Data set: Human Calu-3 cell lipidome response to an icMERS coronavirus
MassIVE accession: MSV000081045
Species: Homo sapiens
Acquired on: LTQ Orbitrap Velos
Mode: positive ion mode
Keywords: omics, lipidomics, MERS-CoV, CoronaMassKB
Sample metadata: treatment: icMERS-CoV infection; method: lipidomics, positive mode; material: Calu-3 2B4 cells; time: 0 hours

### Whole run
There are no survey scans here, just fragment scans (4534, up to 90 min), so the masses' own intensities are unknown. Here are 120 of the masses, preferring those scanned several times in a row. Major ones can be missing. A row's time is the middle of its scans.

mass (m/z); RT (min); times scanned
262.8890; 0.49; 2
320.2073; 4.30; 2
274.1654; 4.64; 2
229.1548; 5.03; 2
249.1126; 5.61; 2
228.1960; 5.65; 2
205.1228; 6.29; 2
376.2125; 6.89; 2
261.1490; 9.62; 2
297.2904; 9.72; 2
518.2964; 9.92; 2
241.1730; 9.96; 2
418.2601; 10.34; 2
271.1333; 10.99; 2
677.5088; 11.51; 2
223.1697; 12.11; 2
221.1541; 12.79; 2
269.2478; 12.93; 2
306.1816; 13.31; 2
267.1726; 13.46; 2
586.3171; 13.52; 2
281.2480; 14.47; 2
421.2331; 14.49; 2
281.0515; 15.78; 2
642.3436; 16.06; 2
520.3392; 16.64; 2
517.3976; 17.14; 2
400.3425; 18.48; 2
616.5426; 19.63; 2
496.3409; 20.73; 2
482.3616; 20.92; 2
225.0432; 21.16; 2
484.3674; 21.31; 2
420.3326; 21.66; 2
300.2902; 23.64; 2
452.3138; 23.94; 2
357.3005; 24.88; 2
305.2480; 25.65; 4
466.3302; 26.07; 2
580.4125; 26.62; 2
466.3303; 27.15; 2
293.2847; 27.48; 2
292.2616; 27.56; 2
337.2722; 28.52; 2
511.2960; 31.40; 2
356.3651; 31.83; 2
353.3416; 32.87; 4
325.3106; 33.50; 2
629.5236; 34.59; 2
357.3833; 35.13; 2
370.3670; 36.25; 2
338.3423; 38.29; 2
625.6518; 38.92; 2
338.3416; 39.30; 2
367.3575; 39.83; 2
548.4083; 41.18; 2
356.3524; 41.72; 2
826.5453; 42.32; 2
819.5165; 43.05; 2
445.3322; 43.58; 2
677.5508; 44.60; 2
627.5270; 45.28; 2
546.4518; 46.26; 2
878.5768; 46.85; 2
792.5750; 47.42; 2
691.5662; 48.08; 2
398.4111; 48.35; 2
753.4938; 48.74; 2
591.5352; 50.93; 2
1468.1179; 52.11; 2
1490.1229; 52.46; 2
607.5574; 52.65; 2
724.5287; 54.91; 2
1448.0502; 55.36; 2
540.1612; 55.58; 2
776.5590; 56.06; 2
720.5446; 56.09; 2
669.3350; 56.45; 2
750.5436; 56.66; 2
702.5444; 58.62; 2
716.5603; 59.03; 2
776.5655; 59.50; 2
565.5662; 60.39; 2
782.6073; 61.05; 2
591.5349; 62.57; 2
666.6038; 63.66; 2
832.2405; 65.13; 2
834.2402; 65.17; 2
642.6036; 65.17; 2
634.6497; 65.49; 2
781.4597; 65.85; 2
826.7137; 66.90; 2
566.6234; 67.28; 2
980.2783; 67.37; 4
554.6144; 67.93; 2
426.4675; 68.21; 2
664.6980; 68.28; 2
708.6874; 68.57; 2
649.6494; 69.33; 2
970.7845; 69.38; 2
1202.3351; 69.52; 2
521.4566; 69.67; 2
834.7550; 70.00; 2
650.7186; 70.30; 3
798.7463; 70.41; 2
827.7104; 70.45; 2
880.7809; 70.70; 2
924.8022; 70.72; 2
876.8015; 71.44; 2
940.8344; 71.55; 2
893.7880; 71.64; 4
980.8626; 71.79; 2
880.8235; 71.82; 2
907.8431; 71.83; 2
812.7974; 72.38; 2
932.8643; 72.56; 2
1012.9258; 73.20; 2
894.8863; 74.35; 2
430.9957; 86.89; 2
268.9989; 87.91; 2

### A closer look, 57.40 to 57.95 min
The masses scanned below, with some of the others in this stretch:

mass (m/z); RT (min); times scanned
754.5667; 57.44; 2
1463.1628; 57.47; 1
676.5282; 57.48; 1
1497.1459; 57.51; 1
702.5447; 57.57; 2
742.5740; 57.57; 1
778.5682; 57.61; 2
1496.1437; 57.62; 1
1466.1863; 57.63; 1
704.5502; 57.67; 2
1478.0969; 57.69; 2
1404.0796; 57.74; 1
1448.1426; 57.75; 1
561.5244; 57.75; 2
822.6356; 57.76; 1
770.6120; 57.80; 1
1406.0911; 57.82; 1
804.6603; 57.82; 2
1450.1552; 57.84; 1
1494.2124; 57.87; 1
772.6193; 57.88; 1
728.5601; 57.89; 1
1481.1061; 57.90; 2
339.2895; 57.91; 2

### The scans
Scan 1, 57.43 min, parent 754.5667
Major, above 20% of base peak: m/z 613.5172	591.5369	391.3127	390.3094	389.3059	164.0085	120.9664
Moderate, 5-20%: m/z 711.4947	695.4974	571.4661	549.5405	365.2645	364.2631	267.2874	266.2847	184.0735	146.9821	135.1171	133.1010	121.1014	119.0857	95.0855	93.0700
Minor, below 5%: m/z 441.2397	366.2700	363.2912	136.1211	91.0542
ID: Fragments with one fitting formula: 135.1171 C10H15+, 133.1010 C10H13+, 121.1014 C9H13+, 119.0857 C9H11+, 95.0855 C7H11+, 93.0700 C7H9+.

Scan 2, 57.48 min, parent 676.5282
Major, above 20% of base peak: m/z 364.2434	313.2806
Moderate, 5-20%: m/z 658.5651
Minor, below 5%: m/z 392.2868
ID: Tentative composition C37H75NO7P+. A better scan would help confirm this.

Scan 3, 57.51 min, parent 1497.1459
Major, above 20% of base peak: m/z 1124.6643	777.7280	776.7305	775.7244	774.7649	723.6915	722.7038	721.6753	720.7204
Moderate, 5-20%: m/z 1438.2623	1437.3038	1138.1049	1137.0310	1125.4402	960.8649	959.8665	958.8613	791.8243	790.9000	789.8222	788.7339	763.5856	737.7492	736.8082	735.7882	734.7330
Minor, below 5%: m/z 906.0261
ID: Tentative composition C82H164NO17P2+. A better scan would help confirm this. Much of the strong signal is not assigned to this ion.

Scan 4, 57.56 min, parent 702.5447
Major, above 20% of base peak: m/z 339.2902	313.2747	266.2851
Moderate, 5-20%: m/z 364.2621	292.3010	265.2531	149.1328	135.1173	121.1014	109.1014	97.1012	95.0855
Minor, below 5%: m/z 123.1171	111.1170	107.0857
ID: Ion C39H77NO7P+, likely [M+H]+ of C39H76NO7P; structure open. Class: Glycerophospholipids.
Annotated peaks: 95.0855 C7H11+; 97.1012 C7H13+; 107.0857 C8H11+; 109.1014 C8H13+; 111.1170 C8H15+; 121.1014 C9H13+; 123.1171 C9H15+; 135.1173 C10H15+; 149.1328 C11H17+; 265.2531 C18H33O+; 266.2851 C18H36N+; 292.3010 C20H38N+; 313.2747 C19H37O3+; 339.2902 C21H39O3+; 364.2621 C18H39NO4P+

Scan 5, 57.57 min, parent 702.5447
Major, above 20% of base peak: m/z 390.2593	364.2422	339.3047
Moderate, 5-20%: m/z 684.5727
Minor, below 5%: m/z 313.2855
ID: Tentative composition C39H77NO7P+. A better scan would help confirm this.
Annotated peaks: 339.3047 C25H39+

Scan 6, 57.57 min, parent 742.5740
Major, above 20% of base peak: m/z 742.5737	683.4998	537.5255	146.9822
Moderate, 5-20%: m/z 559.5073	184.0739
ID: Tentative composition C40H82NNaO7P+. Class: Glycerophospholipids.
Annotated peaks: 146.9822 C2H5NaO4P+; 537.5255 C35H69O3+; 683.4998 C37H73NaO7P+ (loss of C3H9N); 742.5737 precursor

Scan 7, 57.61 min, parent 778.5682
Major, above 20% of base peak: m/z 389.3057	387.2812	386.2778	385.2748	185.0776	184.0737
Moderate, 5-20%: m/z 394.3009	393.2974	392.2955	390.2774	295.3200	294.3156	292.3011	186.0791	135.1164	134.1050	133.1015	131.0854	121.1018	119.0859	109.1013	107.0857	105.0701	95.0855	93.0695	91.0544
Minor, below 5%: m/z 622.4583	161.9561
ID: Fragments with one fitting formula: 133.1015 C10H13+, 131.0854 C10H11+, 121.1018 C9H13+, 119.0859 C9H11+, 109.1013 C8H13+, 107.0857 C8H11+, 105.0701 C8H9+, 95.0855 C7H11+, 93.0695 C7H9+, 91.0544 C7H7+.

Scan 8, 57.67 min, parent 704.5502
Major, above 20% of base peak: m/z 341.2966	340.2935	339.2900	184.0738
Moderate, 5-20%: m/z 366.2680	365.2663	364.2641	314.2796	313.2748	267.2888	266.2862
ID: Tentative composition C39H77NO7P+. What was isolated is the M+2 isotope of that ion.

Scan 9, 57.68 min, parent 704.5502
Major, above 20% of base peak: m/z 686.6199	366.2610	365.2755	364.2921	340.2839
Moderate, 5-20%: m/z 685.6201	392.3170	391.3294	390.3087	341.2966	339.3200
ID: Tentative composition C39H77NO7P+. What was isolated is the M+2 isotope of that ion.

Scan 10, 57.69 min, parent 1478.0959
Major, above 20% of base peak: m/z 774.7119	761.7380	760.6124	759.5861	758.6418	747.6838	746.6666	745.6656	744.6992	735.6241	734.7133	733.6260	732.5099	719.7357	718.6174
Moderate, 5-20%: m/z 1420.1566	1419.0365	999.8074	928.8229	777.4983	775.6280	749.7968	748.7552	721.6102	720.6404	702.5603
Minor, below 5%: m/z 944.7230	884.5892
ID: Tentative composition C82H156N2NaO14P2+. Another ion of the same compound would help confirm this. Much of the strong signal is not assigned to this ion.

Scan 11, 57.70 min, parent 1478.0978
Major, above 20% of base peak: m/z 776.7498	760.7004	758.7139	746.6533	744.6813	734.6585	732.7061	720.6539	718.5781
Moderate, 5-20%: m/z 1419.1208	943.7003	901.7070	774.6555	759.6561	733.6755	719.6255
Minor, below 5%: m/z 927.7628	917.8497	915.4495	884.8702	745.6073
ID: Tentative composition C82H156N2NaO14P2+. Another ion of the same compound would help confirm this. Much of the strong signal is not assigned to this ion.

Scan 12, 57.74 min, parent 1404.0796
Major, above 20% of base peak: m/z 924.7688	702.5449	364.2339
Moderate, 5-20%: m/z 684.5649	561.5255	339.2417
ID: Tentative composition C78H153N2O14P2+. Another ion of the same compound would help confirm this. Much of the strong signal is not assigned to this ion.

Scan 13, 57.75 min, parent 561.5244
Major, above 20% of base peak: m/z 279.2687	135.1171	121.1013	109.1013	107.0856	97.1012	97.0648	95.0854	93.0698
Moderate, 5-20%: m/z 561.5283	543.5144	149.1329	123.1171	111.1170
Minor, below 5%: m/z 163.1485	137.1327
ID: Tentative composition C37H69O3+.
Annotated peaks: 93.0698 C7H9+; 95.0854 C7H11+; 97.0648 C6H9O+; 97.1012 C7H13+; 107.0856 C8H11+; 109.1013 C8H13+; 111.1170 C8H15+; 121.1013 C9H13+; 123.1171 C9H15+; 135.1171 C10H15+; 137.1327 C10H17+; 149.1329 C11H17+; 163.1485 C12H19+; 279.2687 C19H35O+; 543.5144 C37H67O2+ (loss of H2O); 561.5283 precursor

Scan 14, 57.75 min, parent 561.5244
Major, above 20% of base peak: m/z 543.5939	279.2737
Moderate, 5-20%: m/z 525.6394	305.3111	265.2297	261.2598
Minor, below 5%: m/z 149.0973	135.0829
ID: Tentative composition C37H69O3+. A better scan would help confirm this. Much of the strong signal is not assigned to this ion.

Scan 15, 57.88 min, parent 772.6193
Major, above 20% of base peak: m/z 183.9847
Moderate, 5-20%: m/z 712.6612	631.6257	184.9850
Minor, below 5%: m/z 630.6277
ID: Tentative composition C44H87NO7P+. A better scan would help confirm this. Much of the strong signal is not assigned to this ion.

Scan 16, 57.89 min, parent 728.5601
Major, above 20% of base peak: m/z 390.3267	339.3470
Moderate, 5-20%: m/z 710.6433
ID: A weak lead: PE 36:1, C41H80NO8P, [M+H-H2O]+.

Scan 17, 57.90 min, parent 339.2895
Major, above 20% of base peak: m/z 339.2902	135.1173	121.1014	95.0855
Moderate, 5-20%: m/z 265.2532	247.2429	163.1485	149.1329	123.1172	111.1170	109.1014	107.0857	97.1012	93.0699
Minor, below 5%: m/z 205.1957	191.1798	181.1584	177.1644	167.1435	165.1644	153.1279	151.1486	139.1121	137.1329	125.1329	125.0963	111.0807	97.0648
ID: Ion C21H39O3+, likely [M+H-H2O]+ of C21H40O4; structure open.
Annotated peaks: 93.0699 C7H9+; 95.0855 C7H11+; 97.0648 C6H9O+; 97.1012 C7H13+; 107.0857 C8H11+; 109.1014 C8H13+; 111.0807 C7H11O+; 111.1170 C8H15+; 121.1014 C9H13+; 123.1172 C9H15+; 125.0963 C8H13O+; 125.1329 C9H17+; 135.1173 C10H15+; 137.1329 C10H17+; 139.1121 C9H15O+; 149.1329 C11H17+; 151.1486 C11H19+; 153.1279 C10H17O+; 163.1485 C12H19+; 165.1644 C12H21+; 167.1435 C11H19O+; 177.1644 C13H21+; 181.1584 C12H21O+; 191.1798 C14H23+; 205.1957 C15H25+; 247.2429 C18H31+ (loss of C3H8O3); 265.2532 C18H33O+ (loss of C3H6O2); 339.2902 precursor

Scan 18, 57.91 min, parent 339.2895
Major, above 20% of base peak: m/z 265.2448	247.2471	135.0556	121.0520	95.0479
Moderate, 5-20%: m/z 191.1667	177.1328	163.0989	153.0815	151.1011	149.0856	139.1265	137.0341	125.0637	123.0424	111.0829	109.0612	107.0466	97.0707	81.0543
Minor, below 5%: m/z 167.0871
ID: The ion is C21H39O3+. A better scan would help confirm this. Much of the strong signal is not assigned to this ion.

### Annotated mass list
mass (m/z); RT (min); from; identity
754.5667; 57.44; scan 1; unknown
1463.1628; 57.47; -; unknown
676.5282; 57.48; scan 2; tentatively C37H75NO7P+
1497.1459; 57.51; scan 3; tentatively C82H164NO17P2+ (the spectrum may be mixed)
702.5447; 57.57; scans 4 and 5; probably C39H76NO7P [M+H]+
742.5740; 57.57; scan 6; tentatively C40H82NNaO7P+
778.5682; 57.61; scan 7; unknown
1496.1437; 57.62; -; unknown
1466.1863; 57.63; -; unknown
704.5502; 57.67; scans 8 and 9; perhaps an isotope peak of C39H77NO7P+
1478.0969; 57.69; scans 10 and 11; tentatively C82H156N2NaO14P2+ (the spectrum may be mixed)
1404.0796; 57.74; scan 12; tentatively C78H153N2O14P2+ (the spectrum may be mixed)
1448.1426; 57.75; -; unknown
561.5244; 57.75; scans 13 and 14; tentatively C37H69O3+
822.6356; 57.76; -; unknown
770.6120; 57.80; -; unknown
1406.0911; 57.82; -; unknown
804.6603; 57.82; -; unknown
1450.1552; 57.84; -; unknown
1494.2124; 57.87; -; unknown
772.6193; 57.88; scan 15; tentatively C44H87NO7P+ (the spectrum may be mixed)
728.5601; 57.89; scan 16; tentatively PE 36:1, C41H80NO8P [M+H-H2O]+
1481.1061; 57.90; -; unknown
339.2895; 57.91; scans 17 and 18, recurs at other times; probably C21H40O4 [M+H-H2O]+ (perhaps background, or a peak's tail)